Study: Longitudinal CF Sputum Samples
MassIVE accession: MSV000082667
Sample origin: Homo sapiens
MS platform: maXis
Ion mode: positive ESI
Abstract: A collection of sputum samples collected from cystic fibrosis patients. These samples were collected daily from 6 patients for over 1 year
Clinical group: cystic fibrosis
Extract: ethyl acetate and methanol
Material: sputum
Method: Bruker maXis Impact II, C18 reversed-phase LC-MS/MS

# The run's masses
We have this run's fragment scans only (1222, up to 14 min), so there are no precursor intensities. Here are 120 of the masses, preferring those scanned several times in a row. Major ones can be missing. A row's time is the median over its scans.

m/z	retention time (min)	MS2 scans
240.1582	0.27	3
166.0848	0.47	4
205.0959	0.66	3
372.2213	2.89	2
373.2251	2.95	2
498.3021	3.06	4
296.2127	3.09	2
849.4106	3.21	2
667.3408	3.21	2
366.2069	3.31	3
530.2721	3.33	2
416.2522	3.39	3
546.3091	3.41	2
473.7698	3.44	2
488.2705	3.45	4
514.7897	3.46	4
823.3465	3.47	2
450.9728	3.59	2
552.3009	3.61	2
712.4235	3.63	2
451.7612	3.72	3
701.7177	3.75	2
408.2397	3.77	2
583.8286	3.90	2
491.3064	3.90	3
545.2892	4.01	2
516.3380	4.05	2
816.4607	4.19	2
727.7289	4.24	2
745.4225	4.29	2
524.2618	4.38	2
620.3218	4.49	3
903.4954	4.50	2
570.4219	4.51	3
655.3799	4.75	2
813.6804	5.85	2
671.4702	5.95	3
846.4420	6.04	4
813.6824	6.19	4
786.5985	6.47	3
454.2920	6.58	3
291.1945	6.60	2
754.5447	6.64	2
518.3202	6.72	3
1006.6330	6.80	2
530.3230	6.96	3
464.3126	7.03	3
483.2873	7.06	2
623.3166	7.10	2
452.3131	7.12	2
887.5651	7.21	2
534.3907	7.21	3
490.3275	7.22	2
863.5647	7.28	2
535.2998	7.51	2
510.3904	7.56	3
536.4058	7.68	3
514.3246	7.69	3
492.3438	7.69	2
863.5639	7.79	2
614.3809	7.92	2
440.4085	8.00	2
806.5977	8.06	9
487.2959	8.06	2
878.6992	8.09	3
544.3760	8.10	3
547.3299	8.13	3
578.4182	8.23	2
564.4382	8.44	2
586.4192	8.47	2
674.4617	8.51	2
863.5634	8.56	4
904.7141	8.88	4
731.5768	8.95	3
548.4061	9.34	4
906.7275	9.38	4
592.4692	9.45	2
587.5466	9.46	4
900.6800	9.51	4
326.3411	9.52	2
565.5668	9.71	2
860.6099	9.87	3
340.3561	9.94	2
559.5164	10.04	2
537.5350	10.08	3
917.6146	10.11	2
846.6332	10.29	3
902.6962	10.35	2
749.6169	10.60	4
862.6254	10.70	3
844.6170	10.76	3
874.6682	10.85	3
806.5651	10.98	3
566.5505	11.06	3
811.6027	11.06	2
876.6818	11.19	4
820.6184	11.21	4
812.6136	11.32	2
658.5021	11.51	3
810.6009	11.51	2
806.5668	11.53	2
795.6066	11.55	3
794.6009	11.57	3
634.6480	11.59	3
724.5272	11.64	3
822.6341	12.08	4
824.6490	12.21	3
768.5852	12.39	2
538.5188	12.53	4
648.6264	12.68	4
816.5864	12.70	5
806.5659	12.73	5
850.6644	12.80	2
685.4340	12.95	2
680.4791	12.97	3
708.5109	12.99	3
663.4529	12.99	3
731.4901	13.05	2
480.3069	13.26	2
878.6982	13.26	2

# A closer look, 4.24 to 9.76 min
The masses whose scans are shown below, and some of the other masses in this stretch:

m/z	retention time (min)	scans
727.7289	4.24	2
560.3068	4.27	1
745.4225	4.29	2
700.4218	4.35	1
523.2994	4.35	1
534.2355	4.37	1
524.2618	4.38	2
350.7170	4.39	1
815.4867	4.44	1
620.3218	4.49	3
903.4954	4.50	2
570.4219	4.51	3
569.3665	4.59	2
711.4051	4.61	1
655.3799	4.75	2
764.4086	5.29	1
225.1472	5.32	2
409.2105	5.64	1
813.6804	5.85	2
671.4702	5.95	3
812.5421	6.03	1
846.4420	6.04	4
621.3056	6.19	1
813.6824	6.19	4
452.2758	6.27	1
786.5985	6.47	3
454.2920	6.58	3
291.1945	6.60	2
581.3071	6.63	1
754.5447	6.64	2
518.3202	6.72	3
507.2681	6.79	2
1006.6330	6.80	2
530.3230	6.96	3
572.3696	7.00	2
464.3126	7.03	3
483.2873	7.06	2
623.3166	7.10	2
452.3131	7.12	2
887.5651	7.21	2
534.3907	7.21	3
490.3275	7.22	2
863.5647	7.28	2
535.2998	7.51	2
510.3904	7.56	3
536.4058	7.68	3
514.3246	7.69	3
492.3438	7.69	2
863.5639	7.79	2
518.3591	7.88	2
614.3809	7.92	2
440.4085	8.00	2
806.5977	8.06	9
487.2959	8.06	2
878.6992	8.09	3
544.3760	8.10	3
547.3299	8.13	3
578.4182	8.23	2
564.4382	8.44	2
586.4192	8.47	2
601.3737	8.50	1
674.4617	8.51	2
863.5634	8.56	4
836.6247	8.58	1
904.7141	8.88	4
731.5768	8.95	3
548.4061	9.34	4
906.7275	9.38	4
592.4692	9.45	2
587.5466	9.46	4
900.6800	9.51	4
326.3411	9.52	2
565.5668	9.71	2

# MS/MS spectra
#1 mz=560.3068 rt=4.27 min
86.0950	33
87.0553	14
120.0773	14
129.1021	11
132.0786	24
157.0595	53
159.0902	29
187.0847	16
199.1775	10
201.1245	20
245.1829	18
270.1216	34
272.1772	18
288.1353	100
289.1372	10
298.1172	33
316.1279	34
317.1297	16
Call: Tentative composition C28H42N5O7+. Estimated probability 0.59.
Fragment ions:
  86.0950 = C5H12N+
  87.0553 = C3H7N2O+
  129.1021 = C6H13N2O+
  157.0595 = C6H9N2O3+
  159.0902 = C10H11N2+
  187.0847 = C11H11N2O+
  201.1245 = C12H15N3+•
  270.1216 = C15H16N3O2+
  288.1353 = C20H18NO+
  298.1172 = C16H16N3O3+
  316.1279 = C16H18N3O4+

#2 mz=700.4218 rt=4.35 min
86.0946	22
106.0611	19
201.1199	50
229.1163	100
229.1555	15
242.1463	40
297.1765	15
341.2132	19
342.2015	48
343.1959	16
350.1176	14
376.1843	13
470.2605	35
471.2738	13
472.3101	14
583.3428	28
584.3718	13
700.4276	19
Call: Tentative composition C32H58N7O10+. Estimated probability 0.59.
Fragment ions:
  229.1163 = C10H17N2O4+
  229.1555 = C14H19N3+•
  242.1463 = C9H18N6O2+•
  343.1959 = C15H27N4O5+
  470.2605 = C23H38N2O8+•
  471.2738 = C17H39N6O9+
  584.3718 = C27H50N7O7+ loss of C5H8O3

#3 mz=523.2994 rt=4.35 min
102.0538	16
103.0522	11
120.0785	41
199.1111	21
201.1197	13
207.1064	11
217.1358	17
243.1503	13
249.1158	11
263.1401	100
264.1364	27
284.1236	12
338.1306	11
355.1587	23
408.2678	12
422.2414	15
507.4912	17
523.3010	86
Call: Small ions: 102.0538 C4H8NO2+.

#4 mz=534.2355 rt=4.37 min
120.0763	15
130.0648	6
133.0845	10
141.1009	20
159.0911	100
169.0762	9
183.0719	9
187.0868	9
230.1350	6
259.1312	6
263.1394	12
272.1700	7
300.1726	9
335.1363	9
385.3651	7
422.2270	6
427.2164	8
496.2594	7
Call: Tentative composition C28H32N5O6+. This scan alone may not settle the call. Estimated probability 0.75.
Fragment ions:
  120.0763 = C3H10N3O2+
  130.0648 = C9H8N+
  141.1009 = C7H13N2O+
  159.0911 = C10H11N2+
  259.1312 = C16H19O3+
  263.1394 = C17H17N3+•
  272.1700 = C11H22N5O3+
  300.1726 = C22H22N+
  335.1363 = C20H19N2O3+ loss of C8H13N3O3
Structure candidates for C28H31N5O6 [M+H]+, most likely first:
  CC(NC(=O)C1CCC(=O)N1)C(=O)NC(Cc1c[nH]c2ccccc12)C(=O)NC(Cc1ccccc1)C(=O)O (in silico) (0.10)
  something else (0.90)

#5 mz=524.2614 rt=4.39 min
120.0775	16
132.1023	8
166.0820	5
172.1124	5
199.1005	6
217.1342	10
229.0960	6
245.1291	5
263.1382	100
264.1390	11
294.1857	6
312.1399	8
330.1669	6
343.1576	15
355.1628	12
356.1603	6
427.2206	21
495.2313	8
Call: Tentative composition C30H38NO7+. This scan alone may not settle the call.

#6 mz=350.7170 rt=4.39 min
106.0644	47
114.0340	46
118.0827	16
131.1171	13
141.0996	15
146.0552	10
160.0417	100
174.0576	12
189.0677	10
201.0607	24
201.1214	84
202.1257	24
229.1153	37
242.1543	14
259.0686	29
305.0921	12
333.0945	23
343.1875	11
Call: Small ions: 131.1171 C6H15N2O+, 106.0644 C7H8N+.

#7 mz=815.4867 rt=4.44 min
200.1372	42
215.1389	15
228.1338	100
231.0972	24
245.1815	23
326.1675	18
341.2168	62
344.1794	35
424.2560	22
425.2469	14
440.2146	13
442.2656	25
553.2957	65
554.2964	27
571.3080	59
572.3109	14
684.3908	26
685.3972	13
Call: Tentative composition C37H67N8O12+. Estimated probability 0.56.
Fragment ions:
  200.1372 = C9H18N3O2+
  245.1815 = C8H21N8O+
  424.2560 = C25H34N3O3+
  571.3080 = C29H47O11+

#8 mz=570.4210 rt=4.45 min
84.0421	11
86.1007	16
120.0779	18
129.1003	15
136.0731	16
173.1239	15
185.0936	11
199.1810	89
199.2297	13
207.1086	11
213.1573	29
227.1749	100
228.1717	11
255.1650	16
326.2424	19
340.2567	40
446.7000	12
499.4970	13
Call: Tentative composition C29H56N5O6+. Estimated probability 0.59.
Fragment ions:
  136.0731 = C6H8N4+•
  185.0936 = C11H11N3+•
  227.1749 = C12H23N2O2+
  255.1650 = C8H23N4O5+
  326.2424 = C17H32N3O3+
  340.2567 = C18H34N3O3+
Structure candidates for C29H55N5O6 [M+H]+, most likely first:
  CC(C)CC(N)C(=O)NC(C(=O)NC(CC(C)C)C(=O)NC(CC(C)C)C(=O)NC(CC(C)C)C(=O)O)C(C)C (0.05)
  CCC(C)C(NC(=O)C(N)CC(C)C)C(=O)NC(C(=O)NC(C(=O)NC(C(=O)O)C(C)C)C(C)CC)C(C)CC (in silico) (0.04)
  CCC(C)C(N)C(=O)NC(C(=O)NC(C(=O)NC(C(=O)NC(C(=O)O)C(C)C)C(C)CC)C(C)CC)C(C)CC (0.04)
  CCC(C)C(NC(=O)C(N)CC(C)C)C(=O)NC(CC(C)C)C(=O)NC(CC(C)C)C(=O)NC(C(=O)O)C(C)C (in silico) (0.03)
  something else (0.84)

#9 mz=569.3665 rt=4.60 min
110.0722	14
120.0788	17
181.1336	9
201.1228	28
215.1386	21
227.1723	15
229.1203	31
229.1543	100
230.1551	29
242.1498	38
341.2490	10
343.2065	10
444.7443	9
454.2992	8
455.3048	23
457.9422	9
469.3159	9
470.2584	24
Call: Tentative composition C27H49N6O7+. This scan alone may not settle the call. Estimated probability 0.78.
Fragment ions:
  201.1228 = C9H17N2O3+
  215.1386 = C10H19N2O3+
  229.1203 = C15H17O2+
  229.1543 = C11H21N2O3+
  341.2490 = C12H33N6O5+
  343.2065 = C14H27N6O4+
  454.2992 = C22H40N5O5+ loss of C5H9NO2
  455.3048 = C22H41N5O5+•
  470.2584 = C21H36N5O7+ loss of C6H13N

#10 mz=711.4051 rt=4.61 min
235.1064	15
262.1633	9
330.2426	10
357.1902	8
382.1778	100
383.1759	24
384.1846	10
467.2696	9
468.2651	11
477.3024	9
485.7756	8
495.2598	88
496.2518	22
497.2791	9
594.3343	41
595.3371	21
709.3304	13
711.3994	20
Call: Tentative composition C37H55N6O8+. Estimated probability 0.83.
Fragment ions:
  235.1064 = C12H15N2O3+
  382.1778 = C26H24NO2+
  383.1759 = C30H23+
  467.2696 = C24H39N2O7+
  468.2651 = C23H38N3O7+
  495.2598 = C29H37NO6+•
  496.2518 = C26H34N5O5+
  595.3371 = C35H43N6O3+
  711.3994 = C37H55N6O8+ precursor

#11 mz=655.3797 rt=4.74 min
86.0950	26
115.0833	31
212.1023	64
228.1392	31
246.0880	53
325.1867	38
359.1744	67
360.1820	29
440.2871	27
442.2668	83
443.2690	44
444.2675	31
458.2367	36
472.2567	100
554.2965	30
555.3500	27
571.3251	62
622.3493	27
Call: Small ions: 86.0950 C5H12N+.

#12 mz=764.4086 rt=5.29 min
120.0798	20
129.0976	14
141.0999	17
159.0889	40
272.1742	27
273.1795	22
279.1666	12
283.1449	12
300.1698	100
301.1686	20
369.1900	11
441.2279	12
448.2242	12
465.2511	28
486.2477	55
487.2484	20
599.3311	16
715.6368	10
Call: Tentative composition C43H54N7O6+. Estimated probability 0.59.
Fragment ions:
  120.0798 = C8H10N+
  272.1742 = C16H22N3O+
  283.1449 = C22H19+
  301.1686 = C21H21N2+
  369.1900 = C20H25N4O3+
  448.2242 = C31H30NO2+
  465.2511 = C31H33N2O2+
  486.2477 = C28H32N5O3+
Structure candidates for C43H53N7O6 [M+H]+, most likely first:
  CCC(C)C(NC(=O)C(N)Cc1c[nH]c2ccccc12)C(=O)NC(Cc1c[nH]c2ccccc12)C(=O)NC(CC(C)C)C(=O)NC(Cc1ccccc1)C(=O)O (in silico) (0.11)
  CC(C)CC(NC(=O)C(CC(C)C)NC(=O)C(Cc1c[nH]c2ccccc12)NC(=O)C(Cc1ccccc1)NC(=O)C(N)Cc1c[nH]c2ccccc12)C(=O)O (0.05)
  something else (0.84)

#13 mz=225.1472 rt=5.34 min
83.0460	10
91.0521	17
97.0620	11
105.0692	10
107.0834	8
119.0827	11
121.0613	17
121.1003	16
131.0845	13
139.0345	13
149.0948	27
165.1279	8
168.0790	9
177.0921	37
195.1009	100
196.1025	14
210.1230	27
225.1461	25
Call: Tentative composition C13H21O3+. Estimated probability 0.80.
Fragment ions:
  105.0692 = C8H9+ loss of C5H12O3
  121.1003 = C9H13+ loss of C4H8O3
  131.0845 = C10H11+
  149.0948 = C10H13O+ loss of C3H8O2
  195.1009 = C11H15O3+ loss of C2H6
  210.1230 = C12H18O3+•
  225.1461 = C13H21O3+ precursor

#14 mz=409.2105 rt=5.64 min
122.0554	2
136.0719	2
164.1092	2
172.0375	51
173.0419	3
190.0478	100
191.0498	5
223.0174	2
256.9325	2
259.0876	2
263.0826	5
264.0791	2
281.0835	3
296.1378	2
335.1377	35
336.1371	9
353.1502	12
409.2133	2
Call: Tentative composition C24H29N2O4+. This scan alone may not settle the call. Estimated probability 0.71.
Fragment ions:
  172.0375 = C10H6NO2+
  190.0478 = C10H8NO3+
  263.0826 = C21H11+
  335.1377 = C20H19N2O3+ loss of C4H10O
  409.2133 = C24H29N2O4+ precursor

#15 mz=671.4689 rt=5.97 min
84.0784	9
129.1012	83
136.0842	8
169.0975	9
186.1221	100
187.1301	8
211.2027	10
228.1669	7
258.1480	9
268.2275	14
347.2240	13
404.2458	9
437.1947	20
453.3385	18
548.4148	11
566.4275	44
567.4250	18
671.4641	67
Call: Ion C33H63N6O8+, likely [M+H]+ of C33H62N6O8; structure open. Estimated probability 0.77.
Fragment ions:
  129.1012 = C6H13N2O+
  186.1221 = C8H16N3O2+
  258.1480 = C16H20NO2+
  404.2458 = C17H34N5O6+
  671.4641 = C33H63N6O8+ precursor

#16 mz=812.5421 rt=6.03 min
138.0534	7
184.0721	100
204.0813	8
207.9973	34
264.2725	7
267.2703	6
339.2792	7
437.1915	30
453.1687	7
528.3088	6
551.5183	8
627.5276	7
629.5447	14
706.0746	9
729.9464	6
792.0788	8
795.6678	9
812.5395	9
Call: Probably PS 38:4, C44H78NO10P, as [M+H]+. Estimated probability 0.75.
Fragment ions:
  138.0534 = C7H8NO2+
  627.5276 = C41H71O4+ loss of C3H8NO6P
  629.5447 = C41H73O4+ loss of C3H6NO6P

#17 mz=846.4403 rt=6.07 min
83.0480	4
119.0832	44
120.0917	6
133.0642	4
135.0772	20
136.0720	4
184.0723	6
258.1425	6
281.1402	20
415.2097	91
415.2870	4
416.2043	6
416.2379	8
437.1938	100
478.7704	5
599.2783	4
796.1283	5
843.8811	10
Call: Tentatively Austinoneol, C=C1C2(C)CC3=C(C)C4(C=CC(=O)OC4(C)C)CCC3(C)C1(C(=O)OC)C(=O)C2O or a related isomer (C24H30O6, [2M+NH4]+). This ion alone may not settle the call. Estimated probability 0.51.
Fragment ions:
  83.0480 = C5H7O+
  133.0642 = C9H9O+
  281.1402 = C18H19NO2+•
  415.2097 = C24H31O6+
  416.2043 = C23H30NO6+
  437.1938 = C26H29O6+
  599.2783 = C33H43O10+

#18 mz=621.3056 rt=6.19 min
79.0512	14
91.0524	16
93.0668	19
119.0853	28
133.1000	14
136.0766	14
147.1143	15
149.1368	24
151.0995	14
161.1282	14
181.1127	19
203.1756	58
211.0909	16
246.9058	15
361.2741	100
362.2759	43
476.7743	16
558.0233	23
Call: Tentative composition C29H50O12P+. This scan alone may not settle the call. Much of the strong signal is not assigned to this ion.

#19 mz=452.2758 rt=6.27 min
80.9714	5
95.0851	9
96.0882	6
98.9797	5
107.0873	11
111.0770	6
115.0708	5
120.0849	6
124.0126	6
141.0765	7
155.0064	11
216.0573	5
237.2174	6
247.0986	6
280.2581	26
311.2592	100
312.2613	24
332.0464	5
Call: Tentative composition C21H43NO7P+.

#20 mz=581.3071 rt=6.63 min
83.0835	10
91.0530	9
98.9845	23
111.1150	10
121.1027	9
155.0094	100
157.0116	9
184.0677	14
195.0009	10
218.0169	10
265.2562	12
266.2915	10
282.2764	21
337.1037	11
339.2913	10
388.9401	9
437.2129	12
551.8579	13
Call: Tentative composition C27H50O11P+. This ion alone may not settle the call. Estimated probability 0.72.
Fragment ions:
  91.0530 = C7H7+
  98.9845 = H4O4P+
  155.0094 = C3H8O5P+
  337.1037 = C13H22O8P+
  437.2129 = C16H38O11P+ loss of C11H12

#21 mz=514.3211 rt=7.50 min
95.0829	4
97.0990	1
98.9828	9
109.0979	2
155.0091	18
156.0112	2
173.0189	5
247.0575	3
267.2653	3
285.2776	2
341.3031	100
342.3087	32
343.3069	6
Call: A weak lead: LPG 18:0, C24H49O9P, [M+H]+. The selected precursor is its M+1 isotope peak. Estimated probability 0.68.

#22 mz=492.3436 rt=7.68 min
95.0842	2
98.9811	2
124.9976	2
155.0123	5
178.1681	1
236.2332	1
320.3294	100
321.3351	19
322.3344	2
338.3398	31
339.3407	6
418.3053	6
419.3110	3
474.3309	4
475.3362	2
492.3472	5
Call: Probably LPE O-20:2, C25H50NO6P, as [M+H]+. Estimated probability 0.88.
Fragment ions:
  320.3294 = C22H42N+ loss of C3H9O6P
  338.3398 = C22H44NO+ loss of C3H7O5P
  418.3053 = C22H45NO4P+ loss of C3H6O2
  474.3309 = C25H49NO5P+ loss of H2O
  492.3472 = C25H51NO6P+ precursor

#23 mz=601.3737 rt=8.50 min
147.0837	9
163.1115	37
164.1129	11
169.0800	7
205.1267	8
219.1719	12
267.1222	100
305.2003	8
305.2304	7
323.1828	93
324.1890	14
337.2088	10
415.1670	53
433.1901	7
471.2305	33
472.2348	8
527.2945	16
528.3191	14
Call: Ion C35H53O8+, likely [M+H]+ of C35H52O8; structure open. Estimated probability 0.75. Class: Benzene and substituted derivatives.
Fragment ions:
  163.1115 = C11H15O+
  219.1719 = C15H23O+
  267.1222 = C14H19O5+
  305.2304 = C16H33O5+
  323.1828 = C18H27O5+
  527.2945 = C31H43O7+ loss of C4H10O
  528.3191 = C35H44O4+•
Structure candidates for C35H52O8 [M+H]+, most likely first:
  CC(C)(C)c1cc(CCC(=O)OCC(CO)(CO)COC(=O)CCc2cc(C(C)(C)C)c(O)c(C(C)(C)C)c2)ccc1O (in silico) (0.12)
  something else (0.88)

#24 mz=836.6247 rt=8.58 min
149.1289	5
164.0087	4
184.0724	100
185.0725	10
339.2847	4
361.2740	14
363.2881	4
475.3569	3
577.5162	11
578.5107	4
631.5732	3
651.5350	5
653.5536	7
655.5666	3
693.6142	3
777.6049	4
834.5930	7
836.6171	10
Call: Tentative composition C47H92KNO6P+. This ion alone may not settle the call. Estimated probability 0.73.
Fragment ions:
  361.2740 = C26H35N+•
  836.6171 = C47H92KNO6P+ precursor

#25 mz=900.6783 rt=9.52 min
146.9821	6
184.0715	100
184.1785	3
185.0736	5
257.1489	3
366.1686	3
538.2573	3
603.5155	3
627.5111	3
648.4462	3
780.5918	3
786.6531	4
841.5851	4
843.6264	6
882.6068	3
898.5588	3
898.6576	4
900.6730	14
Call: A weak lead: PC O-46:8, C54H94NO7P, [M+H]+. This scan alone may not settle the call. Estimated probability 0.69.

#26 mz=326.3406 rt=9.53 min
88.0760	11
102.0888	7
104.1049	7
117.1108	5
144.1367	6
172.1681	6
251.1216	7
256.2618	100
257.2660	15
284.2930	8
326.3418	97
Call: Tentative formulas, best first: C21H44NO+, score 0.69. Top candidate: [M+H]+ of C21H43NO. If C21H44NO+: fragment formulas: 284.2930 C18H38NO+, 256.2618 C16H34NO+, 172.1681 C10H22NO+, 144.1367 C8H18NO+, 88.0760 C4H10NO+.

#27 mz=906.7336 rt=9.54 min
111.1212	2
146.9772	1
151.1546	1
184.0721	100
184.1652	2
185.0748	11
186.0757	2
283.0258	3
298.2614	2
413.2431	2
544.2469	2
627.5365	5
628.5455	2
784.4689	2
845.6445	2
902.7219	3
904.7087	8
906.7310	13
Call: Ion C54H101NO7P+, likely [M+H]+ of C54H100NO7P; structure open. Estimated probability 0.90. Class: Glycerophospholipids.

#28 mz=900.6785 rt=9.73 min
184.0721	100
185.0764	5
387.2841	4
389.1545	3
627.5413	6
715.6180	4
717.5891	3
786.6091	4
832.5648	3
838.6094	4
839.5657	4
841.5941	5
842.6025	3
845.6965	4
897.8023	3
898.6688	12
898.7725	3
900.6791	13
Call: Tentative composition C54H95NO7P+. This scan alone may not settle the call. Estimated probability 0.80.
Fragment ions:
  627.5413 = C38H76O4P+
  786.6091 = C48H85NO5P+ loss of C6H10O2
  838.6094 = C51H85NO6P+
  900.6791 = C54H95NO7P+ precursor

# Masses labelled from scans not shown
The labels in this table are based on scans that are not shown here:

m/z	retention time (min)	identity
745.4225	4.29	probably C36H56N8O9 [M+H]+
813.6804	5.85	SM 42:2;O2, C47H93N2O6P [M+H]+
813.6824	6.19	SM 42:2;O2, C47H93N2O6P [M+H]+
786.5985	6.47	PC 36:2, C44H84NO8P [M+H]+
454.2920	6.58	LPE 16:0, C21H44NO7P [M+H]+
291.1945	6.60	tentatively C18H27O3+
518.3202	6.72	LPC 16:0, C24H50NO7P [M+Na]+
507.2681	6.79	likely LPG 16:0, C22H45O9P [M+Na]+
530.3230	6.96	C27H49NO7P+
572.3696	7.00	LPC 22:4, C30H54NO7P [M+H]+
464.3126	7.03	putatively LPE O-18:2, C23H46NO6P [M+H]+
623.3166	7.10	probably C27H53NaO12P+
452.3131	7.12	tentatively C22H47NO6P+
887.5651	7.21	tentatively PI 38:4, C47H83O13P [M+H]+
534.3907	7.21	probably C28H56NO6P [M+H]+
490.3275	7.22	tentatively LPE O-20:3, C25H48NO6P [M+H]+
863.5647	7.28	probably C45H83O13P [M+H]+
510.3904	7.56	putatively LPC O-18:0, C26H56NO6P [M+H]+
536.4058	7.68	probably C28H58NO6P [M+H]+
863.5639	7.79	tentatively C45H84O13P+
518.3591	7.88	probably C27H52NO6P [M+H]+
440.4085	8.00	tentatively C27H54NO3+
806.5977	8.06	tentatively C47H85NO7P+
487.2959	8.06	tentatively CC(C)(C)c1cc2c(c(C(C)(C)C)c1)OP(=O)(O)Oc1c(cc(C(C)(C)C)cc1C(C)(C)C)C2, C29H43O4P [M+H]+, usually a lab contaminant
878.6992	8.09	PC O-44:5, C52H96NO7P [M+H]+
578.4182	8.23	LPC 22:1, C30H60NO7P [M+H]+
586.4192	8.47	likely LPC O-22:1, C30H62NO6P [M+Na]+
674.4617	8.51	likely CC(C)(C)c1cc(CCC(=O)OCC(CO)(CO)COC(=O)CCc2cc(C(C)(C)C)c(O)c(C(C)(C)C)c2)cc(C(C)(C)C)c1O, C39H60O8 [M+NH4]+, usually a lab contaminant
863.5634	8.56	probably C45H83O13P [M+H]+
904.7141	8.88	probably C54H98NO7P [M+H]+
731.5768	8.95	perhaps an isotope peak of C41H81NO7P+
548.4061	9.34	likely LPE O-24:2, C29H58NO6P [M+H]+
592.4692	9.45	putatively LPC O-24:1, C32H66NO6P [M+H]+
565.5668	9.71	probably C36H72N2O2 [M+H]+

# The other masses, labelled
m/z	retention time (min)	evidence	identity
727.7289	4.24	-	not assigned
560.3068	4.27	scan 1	tentatively C28H42N5O7+
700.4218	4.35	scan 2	tentatively C32H58N7O10+
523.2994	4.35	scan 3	not assigned
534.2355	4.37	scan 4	tentatively C28H32N5O6+
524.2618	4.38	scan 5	tentatively C30H38NO7+
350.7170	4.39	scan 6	not assigned
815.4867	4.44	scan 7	tentatively C37H67N8O12+
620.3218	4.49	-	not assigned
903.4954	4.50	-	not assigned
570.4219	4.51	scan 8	tentatively C29H56N5O6+
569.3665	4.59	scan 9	tentatively C27H49N6O7+
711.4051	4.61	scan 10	tentatively C37H55N6O8+
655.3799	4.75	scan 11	not assigned
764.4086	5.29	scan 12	tentatively C43H54N7O6+
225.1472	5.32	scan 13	tentatively C13H21O3+
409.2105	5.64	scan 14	tentatively C24H29N2O4+
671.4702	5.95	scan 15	probably C33H62N6O8 [M+H]+
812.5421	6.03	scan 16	likely PS 38:4, C44H78NO10P [M+H]+
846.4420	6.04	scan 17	tentatively Austinoneol or an isomer, C24H30O6 [2M+NH4]+
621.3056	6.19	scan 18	tentatively C29H50O12P+ (the spectrum may be mixed)
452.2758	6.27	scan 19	tentatively C21H43NO7P+
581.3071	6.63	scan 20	tentatively C27H50O11P+
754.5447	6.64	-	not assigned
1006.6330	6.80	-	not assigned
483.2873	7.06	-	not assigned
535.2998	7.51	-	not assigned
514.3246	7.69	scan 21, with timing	probably [M+Na]+ of the molecule that gives 492.3438 (likely LPE O-20:2)
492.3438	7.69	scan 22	likely LPE O-20:2, C25H50NO6P [M+H]+
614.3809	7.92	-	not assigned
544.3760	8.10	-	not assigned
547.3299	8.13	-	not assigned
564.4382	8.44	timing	probably [M+H]+ of the molecule that gives 586.4192 (likely LPC O-22:1)
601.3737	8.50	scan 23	probably C35H52O8 [M+H]+
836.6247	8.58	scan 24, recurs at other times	tentatively C47H92KNO6P+ (perhaps background, or a peak's tail)
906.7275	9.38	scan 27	probably C54H100NO7P [M+H]+
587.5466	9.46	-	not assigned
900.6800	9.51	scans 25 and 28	tentatively PC O-46:8, C54H94NO7P [M+H]+
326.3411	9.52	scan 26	not assigned

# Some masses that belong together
- At 7.69 min, 2 masses probably come from one molecule, likely LPE O-20:2 (C25H50NO6P): 492.3438 [M+H]+ and 514.3246 [M+Na]+.
- At 8.47 min, 2 masses probably come from one molecule, likely LPC O-22:1 (C30H62NO6P): 586.4192 [M+Na]+ and 564.4382 [M+H]+.